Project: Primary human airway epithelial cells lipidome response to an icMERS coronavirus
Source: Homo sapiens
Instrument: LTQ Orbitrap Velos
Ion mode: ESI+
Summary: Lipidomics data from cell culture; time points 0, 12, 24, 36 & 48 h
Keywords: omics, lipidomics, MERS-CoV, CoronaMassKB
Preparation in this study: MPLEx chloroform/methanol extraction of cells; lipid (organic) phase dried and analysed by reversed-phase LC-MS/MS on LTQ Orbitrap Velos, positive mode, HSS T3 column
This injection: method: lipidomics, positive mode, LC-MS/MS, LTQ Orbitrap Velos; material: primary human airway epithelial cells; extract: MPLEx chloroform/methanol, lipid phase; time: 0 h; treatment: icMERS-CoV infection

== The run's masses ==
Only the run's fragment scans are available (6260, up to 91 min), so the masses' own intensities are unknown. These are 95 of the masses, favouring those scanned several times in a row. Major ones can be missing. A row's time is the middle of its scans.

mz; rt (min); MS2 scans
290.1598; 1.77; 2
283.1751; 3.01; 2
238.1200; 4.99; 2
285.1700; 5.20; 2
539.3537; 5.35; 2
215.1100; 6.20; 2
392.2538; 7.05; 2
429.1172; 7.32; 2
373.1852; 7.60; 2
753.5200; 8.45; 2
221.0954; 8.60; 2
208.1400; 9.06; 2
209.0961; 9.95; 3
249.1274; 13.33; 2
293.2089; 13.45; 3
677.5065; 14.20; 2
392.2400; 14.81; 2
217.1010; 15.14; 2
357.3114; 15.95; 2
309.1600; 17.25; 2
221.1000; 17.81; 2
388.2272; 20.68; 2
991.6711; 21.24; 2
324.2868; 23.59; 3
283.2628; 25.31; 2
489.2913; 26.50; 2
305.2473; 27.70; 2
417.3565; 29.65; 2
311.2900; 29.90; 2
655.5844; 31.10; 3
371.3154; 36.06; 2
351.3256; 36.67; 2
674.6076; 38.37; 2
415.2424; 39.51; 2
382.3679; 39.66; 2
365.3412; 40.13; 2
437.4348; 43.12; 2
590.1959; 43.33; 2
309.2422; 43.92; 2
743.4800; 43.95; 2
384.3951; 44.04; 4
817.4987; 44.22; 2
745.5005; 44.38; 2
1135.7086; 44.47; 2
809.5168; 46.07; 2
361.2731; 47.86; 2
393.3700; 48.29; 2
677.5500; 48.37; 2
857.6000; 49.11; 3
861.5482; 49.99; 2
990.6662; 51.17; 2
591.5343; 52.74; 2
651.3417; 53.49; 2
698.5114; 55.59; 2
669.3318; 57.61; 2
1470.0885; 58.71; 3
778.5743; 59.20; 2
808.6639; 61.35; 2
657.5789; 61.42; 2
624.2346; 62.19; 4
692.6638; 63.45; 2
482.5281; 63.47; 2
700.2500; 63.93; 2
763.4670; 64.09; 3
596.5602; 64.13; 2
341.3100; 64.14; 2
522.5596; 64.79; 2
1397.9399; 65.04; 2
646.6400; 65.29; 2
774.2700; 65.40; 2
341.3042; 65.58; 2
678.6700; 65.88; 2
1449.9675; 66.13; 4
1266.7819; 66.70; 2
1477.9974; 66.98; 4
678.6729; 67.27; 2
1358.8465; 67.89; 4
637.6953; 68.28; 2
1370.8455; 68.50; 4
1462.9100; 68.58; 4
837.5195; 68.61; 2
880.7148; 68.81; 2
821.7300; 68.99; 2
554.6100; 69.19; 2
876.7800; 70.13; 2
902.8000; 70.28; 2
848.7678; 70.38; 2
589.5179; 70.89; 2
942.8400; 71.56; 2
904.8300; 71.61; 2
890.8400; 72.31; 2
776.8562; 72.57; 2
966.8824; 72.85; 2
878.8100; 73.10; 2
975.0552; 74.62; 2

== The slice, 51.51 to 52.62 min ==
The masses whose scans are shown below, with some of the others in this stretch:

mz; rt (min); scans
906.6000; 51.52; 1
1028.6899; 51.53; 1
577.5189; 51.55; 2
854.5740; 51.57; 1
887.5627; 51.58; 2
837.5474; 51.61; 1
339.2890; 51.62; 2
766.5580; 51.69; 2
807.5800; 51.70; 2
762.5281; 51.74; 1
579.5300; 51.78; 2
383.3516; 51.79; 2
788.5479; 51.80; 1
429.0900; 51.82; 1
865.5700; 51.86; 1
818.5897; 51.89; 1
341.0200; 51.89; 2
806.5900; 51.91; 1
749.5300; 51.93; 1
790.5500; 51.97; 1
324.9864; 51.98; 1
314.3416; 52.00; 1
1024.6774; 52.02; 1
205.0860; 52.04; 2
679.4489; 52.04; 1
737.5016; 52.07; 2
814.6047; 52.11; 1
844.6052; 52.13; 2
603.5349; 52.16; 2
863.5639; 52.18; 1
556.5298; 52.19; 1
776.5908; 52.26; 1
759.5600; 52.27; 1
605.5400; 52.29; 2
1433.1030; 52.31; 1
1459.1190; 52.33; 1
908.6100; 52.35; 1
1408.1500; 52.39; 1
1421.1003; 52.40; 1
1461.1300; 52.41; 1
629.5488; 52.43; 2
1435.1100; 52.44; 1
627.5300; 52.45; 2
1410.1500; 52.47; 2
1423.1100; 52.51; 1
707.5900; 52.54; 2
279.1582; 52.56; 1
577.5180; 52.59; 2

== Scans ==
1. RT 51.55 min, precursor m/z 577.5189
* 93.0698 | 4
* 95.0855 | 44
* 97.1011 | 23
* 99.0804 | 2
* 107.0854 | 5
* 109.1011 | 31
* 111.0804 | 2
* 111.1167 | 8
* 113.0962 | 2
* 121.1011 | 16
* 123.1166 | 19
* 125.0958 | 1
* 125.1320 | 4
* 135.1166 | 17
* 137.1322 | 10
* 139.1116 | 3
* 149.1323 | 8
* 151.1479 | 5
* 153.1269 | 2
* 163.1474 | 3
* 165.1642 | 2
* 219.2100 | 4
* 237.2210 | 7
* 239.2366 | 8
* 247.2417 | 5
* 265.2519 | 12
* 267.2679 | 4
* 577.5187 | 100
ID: Ion formula C37H69O4+; adduct and structure open. (p = 1.00). Likely class: Glycerolipids.
Peak assignments: 93.0698: C7H9+; 95.0855: C7H11+; 97.1011: C7H13+; 107.0854: C8H11+; 109.1011: C8H13+; 111.0804: C7H11O+; 111.1167: C8H15+; 121.1011: C9H13+; 123.1166: C9H15+; 125.1320: C9H17+; 135.1166: C10H15+; 137.1322: C10H17+; 139.1116: C9H15O+; 149.1323: C11H17+; 151.1479: C11H19+; 153.1269: C10H17O+; 163.1474: C12H19+; 165.1642: C12H21+; 219.2100: C16H27+; 237.2210: C16H29O+; 239.2366: C16H31O+; 247.2417: C18H31+; 265.2519: C18H33O+; 267.2679: C18H35O+; 577.5187: C37H69O4+ (precursor)

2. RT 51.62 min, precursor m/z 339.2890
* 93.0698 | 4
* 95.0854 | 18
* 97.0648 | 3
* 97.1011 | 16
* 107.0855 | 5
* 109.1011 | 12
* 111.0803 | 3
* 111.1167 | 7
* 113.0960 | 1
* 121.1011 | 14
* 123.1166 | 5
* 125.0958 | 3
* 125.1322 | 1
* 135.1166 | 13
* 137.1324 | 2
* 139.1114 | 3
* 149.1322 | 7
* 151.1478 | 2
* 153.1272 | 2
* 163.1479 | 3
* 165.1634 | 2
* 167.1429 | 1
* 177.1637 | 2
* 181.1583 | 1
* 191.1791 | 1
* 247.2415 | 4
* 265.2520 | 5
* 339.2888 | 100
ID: C21H39O3+; most likely C21H40O4 as [M+H-H2O]+. No structure assigned. (p = 0.84).
Peak assignments: 93.0698: C7H9+; 95.0854: C7H11+; 97.0648: C6H9O+; 97.1011: C7H13+; 107.0855: C8H11+; 109.1011: C8H13+; 111.0803: C7H11O+; 111.1167: C8H15+; 113.0960: C7H13O+; 121.1011: C9H13+; 123.1166: C9H15+; 125.0958: C8H13O+; 125.1322: C9H17+; 135.1166: C10H15+; 137.1324: C10H17+; 139.1114: C9H15O+; 149.1322: C11H17+ (C10H22O3 lost); 151.1478: C11H19+ (C10H20O3 lost); 153.1272: C10H17O+ (C11H22O2 lost); 163.1479: C12H19+ (C9H20O3 lost); 165.1634: C12H21+ (C9H18O3 lost); 167.1429: C11H19O+ (C10H20O2 lost); 177.1637: C13H21+ (C8H18O3 lost); 181.1583: C12H21O+ (C9H18O2 lost); 191.1791: C14H23+ (C7H16O3 lost); 247.2415: C18H31+ (C3H8O3 lost); 265.2520: C18H33O+ (C3H6O2 lost); 339.2888: C21H39O3+ (precursor)

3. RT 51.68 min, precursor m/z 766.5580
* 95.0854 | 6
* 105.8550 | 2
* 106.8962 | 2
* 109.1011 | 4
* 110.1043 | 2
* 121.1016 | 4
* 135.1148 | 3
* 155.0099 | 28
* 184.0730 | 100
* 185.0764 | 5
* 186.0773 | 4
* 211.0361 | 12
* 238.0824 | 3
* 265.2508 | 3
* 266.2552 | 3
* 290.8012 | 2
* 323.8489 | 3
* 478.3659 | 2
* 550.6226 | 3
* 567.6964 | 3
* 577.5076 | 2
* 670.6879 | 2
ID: Tentatively the lipid PE 35:0;O2 (C40H80NO10P, [M+H]+). (p = 0.64).
Peak assignments: 95.0854: C7H11+; 109.1011: C8H13+; 155.0099: C3H8O5P+; 184.0730: C5H15NO4P+; 211.0361: C6H12O6P+

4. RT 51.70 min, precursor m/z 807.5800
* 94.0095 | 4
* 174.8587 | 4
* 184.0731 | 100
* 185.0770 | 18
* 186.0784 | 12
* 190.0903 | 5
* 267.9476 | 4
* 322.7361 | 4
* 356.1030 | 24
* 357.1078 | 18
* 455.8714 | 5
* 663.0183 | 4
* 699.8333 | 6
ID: Probably PC 34:2;O2, C42H80NO10P, as [M+NH4]+. This scan alone may not settle the call. (p = 0.71).
Peak assignments: 184.0731: C5H15NO4P+

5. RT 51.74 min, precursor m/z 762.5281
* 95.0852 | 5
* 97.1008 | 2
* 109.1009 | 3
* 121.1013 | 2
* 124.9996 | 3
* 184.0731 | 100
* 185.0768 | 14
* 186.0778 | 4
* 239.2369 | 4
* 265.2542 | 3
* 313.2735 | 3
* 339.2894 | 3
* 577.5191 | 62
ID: PS 34:1, C40H76NO10P, [M+H]+; phosphatidylserine by its class-specific fragments.
Peak assignments: 95.0852: C7H11+; 577.5191: C37H69O4+ (C3H8NO6P lost)

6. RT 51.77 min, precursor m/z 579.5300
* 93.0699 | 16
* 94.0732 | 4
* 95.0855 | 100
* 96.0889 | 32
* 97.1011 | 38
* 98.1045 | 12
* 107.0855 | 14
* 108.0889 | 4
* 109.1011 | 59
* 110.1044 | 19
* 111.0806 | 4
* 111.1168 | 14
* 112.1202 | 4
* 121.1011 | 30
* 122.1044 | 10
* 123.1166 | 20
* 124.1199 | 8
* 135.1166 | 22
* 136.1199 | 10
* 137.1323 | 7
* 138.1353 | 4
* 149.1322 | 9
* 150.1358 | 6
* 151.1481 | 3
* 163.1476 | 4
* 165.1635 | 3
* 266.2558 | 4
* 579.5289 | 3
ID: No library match. Ranked ion formulas (unconfirmed): C37H71O4+ 0.09. Low-mass fragments fit 149.1322 C11H17+, 137.1323 C10H17+, 135.1166 C10H15+, 123.1166 C9H15+, 121.1011 C9H13+, 111.1168 C8H15+, 109.1011 C8H13+, 107.0855 C8H11+, 97.1011 C7H13+, 95.0855 C7H11+, 93.0699 C7H9+.

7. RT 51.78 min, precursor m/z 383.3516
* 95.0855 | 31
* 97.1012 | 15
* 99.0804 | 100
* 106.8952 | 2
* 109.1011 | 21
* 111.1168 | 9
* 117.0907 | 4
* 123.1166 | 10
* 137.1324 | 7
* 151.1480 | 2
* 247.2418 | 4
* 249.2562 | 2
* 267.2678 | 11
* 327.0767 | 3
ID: C24H47O3+; most likely C24H46O3 as [M+H]+. No structure assigned. (p = 0.89).
Peak assignments: 95.0855: C7H11+; 97.1012: C7H13+; 99.0804: C6H11O+; 109.1011: C8H13+; 111.1168: C8H15+; 117.0907: C6H13O2+; 123.1166: C9H15+; 137.1324: C10H17+; 267.2678: C18H35O+ (C6H12O2 lost)

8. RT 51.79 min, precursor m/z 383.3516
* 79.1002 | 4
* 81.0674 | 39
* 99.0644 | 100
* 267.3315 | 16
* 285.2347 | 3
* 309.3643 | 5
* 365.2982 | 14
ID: Ion formula C24H47O3+; adduct and structure open. This scan alone may not settle the call. Much of the strong signal is not assigned to this ion.

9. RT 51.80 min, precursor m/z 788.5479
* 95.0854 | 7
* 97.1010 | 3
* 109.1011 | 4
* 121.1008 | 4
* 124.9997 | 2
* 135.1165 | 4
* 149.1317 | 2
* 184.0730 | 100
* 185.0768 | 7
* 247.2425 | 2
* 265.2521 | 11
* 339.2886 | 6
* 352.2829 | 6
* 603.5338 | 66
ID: C42H79NO10P+; most likely C42H78NO10P as [M+H]+. No structure assigned. (p = 0.98). Likely class: Glycerophospholipids.
Peak assignments: 95.0854: C7H11+; 109.1011: C8H13+; 184.0730: C5H15NO4P+; 265.2521: C18H33O+; 339.2886: C21H39O3+; 352.2829: C21H38NO3+; 603.5338: C39H71O4+ (C3H8NO6P lost)

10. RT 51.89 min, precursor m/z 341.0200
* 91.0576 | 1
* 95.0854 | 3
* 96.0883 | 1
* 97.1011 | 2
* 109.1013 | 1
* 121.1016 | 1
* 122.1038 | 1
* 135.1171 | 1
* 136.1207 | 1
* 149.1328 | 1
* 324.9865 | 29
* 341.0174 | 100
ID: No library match. No confident formula. Low-mass fragments fit 97.1011 C7H13+, 95.0854 C7H11+.

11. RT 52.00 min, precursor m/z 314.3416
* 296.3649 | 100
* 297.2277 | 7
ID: Tentative composition C20H44NO+. This scan alone may not settle the call. Much of the strong signal is not assigned to this ion.

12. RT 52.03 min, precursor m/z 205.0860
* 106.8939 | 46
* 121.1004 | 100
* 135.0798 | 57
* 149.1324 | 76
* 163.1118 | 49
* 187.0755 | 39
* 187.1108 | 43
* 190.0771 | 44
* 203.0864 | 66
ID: Tentative composition C12H13O3+.

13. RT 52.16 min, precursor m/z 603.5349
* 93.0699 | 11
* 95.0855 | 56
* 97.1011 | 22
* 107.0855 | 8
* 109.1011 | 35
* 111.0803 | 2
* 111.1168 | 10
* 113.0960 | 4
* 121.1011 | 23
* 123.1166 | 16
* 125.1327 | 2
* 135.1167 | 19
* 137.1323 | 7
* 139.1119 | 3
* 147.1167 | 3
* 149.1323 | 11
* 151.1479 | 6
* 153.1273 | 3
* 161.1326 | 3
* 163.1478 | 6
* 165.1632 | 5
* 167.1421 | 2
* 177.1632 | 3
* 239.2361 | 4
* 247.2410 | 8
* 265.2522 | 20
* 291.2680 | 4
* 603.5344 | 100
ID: C39H71O4+; most likely C39H72O5 as [M+H-H2O]+. No structure assigned. (p = 0.96). Likely class: Glycerolipids.
Peak assignments: 93.0699: C7H9+; 95.0855: C7H11+; 97.1011: C7H13+; 107.0855: C8H11+; 109.1011: C8H13+; 111.0803: C7H11O+; 111.1168: C8H15+; 113.0960: C7H13O+; 121.1011: C9H13+; 123.1166: C9H15+; 135.1167: C10H15+; 137.1323: C10H17+; 139.1119: C9H15O+; 147.1167: C11H15+; 149.1323: C11H17+; 151.1479: C11H19+; 153.1273: C10H17O+; 161.1326: C12H17+; 163.1478: C12H19+; 165.1632: C12H21+; 177.1632: C13H21+; 239.2361: C16H31O+; 247.2410: C18H31+; 265.2522: C18H33O+; 291.2680: C20H35O+; 603.5344: C39H71O4+ (precursor)

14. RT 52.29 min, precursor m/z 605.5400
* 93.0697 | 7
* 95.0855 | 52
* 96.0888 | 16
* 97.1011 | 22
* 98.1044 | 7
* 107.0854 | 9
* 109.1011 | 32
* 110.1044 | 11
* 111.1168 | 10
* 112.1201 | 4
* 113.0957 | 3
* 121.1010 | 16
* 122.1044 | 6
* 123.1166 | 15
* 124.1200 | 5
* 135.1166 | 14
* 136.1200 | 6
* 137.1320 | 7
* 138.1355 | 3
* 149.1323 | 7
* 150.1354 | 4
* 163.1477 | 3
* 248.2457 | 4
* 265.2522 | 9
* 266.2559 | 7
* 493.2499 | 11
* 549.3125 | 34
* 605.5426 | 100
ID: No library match. No confident formula. Low-mass fragments fit 163.1477 C12H19+, 149.1323 C11H17+, 137.1320 C10H17+, 135.1166 C10H15+, 123.1166 C9H15+, 121.1010 C9H13+, 111.1168 C8H15+, 109.1011 C8H13+, 107.0854 C8H11+, 97.1011 C7H13+, 95.0855 C7H11+, 93.0697 C7H9+.

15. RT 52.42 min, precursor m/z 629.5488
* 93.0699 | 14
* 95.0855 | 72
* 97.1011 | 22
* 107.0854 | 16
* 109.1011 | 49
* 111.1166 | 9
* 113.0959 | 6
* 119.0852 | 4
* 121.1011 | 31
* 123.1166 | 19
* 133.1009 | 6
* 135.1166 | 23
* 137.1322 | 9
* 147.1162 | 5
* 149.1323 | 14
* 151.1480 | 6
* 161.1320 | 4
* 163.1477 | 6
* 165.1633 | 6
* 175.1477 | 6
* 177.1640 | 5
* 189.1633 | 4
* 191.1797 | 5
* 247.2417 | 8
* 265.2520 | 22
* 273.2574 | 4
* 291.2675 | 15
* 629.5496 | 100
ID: Tentative composition C41H73O4+.
Peak assignments: 93.0699: C7H9+; 95.0855: C7H11+; 97.1011: C7H13+; 107.0854: C8H11+; 109.1011: C8H13+; 111.1166: C8H15+; 113.0959: C7H13O+; 119.0852: C9H11+; 121.1011: C9H13+; 123.1166: C9H15+; 133.1009: C10H13+; 135.1166: C10H15+; 137.1322: C10H17+; 147.1162: C11H15+; 149.1323: C11H17+; 151.1480: C11H19+; 161.1320: C12H17+; 163.1477: C12H19+; 165.1633: C12H21+; 175.1477: C13H19+; 177.1640: C13H21+; 189.1633: C14H21+; 191.1797: C14H23+; 247.2417: C18H31+; 265.2520: C18H33O+; 273.2574: C20H33+; 291.2675: C20H35O+; 629.5496: C41H73O4+ (precursor)

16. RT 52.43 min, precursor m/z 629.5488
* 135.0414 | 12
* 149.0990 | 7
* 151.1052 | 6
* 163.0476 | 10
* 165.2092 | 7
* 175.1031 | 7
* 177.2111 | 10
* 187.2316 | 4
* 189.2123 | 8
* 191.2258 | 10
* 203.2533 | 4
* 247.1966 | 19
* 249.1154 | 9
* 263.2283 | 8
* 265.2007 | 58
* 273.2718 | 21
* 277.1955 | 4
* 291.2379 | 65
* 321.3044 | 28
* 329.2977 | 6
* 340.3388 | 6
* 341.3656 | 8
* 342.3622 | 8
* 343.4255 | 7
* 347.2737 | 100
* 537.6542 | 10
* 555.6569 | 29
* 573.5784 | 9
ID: Ion formula C41H73O4+; adduct and structure open. This scan alone may not settle the call. Much of the strong signal is not assigned to this ion.

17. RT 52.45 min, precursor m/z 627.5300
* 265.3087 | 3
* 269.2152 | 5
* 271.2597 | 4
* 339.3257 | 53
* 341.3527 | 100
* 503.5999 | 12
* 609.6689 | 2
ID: Tentative composition C41H71O4+. This scan alone may not settle the call. Much of the strong signal is not assigned to this ion.

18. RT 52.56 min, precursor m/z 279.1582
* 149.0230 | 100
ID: C16H23O4+; most likely C16H22O4 as [M+H]+. No structure assigned. (p = 0.92). Likely class: Benzene and substituted derivatives.
Peak assignments: 149.0230: C8H5O3+ (C8H18O lost)

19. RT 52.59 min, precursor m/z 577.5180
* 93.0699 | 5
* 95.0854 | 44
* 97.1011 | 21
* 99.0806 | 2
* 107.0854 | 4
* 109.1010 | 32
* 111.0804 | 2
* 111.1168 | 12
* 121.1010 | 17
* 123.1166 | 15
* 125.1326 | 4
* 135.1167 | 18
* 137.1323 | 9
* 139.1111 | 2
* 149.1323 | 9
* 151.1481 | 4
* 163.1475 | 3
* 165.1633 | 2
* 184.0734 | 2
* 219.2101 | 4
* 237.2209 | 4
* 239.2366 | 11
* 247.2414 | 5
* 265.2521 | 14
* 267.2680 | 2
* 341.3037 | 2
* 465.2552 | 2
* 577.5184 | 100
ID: Ion formula C37H69O4+; adduct and structure open. (p = 1.00). Likely class: Glycerolipids.
Peak assignments: 93.0699: C7H9+; 95.0854: C7H11+; 97.1011: C7H13+; 107.0854: C8H11+; 109.1010: C8H13+; 111.0804: C7H11O+; 111.1168: C8H15+; 121.1010: C9H13+; 123.1166: C9H15+; 125.1326: C9H17+; 135.1167: C10H15+; 137.1323: C10H17+; 149.1323: C11H17+; 151.1481: C11H19+; 163.1475: C12H19+; 165.1633: C12H21+; 219.2101: C16H27+; 237.2209: C16H29O+; 239.2366: C16H31O+; 247.2414: C18H31+; 265.2521: C18H33O+; 267.2680: C18H35O+; 341.3037: C21H41O3+; 577.5184: C37H69O4+ (precursor)

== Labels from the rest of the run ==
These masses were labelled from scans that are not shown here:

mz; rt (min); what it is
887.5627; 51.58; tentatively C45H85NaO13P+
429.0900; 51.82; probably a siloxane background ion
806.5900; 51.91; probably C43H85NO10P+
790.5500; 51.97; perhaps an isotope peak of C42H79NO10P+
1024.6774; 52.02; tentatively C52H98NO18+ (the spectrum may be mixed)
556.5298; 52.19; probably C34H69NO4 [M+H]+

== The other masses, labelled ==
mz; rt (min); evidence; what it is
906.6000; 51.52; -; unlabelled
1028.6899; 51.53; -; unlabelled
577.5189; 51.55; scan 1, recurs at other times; C37H69O4+ (perhaps background, or a peak's tail)
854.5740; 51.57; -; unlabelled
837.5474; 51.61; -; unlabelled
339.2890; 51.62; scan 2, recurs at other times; probably C21H40O4 [M+H-H2O]+ (perhaps background, or a peak's tail)
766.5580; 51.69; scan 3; tentatively PE 35:0;O2, C40H80NO10P [M+H]+
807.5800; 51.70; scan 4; likely PC 34:2;O2, C42H80NO10P [M+NH4]+
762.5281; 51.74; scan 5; PS 34:1, C40H76NO10P [M+H]+
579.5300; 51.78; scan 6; unlabelled
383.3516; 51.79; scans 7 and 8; probably C24H46O3 [M+H]+
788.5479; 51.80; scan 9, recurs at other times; probably C42H78NO10P [M+H]+ (perhaps background, or a peak's tail)
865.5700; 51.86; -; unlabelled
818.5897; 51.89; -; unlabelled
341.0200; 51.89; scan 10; unlabelled
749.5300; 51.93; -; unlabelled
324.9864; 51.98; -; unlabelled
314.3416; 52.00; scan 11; tentatively C20H44NO+ (the spectrum may be mixed)
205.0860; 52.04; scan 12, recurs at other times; tentatively C12H13O3+ (perhaps background, or a peak's tail)
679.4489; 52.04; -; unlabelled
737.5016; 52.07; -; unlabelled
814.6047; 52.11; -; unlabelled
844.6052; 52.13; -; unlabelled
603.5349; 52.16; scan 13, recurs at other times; probably C39H72O5 [M+H-H2O]+ (perhaps background, or a peak's tail)
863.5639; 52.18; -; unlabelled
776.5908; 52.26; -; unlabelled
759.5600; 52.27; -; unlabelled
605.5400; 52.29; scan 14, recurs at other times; unlabelled (perhaps background, or a peak's tail)
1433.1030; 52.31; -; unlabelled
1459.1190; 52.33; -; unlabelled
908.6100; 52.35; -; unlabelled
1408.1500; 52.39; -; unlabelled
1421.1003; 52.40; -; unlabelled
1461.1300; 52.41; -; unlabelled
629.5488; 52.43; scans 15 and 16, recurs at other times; tentatively C41H73O4+ (perhaps background, or a peak's tail)
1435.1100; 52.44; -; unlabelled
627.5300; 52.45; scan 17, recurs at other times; tentatively C41H71O4+ (the spectrum may be mixed) (perhaps background, or a peak's tail)
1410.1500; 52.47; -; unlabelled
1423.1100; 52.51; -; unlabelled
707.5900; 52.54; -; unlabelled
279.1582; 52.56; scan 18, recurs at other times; probably C16H22O4 [M+H]+ (perhaps background, or a peak's tail)
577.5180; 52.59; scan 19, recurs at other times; C37H69O4+ (perhaps background, or a peak's tail)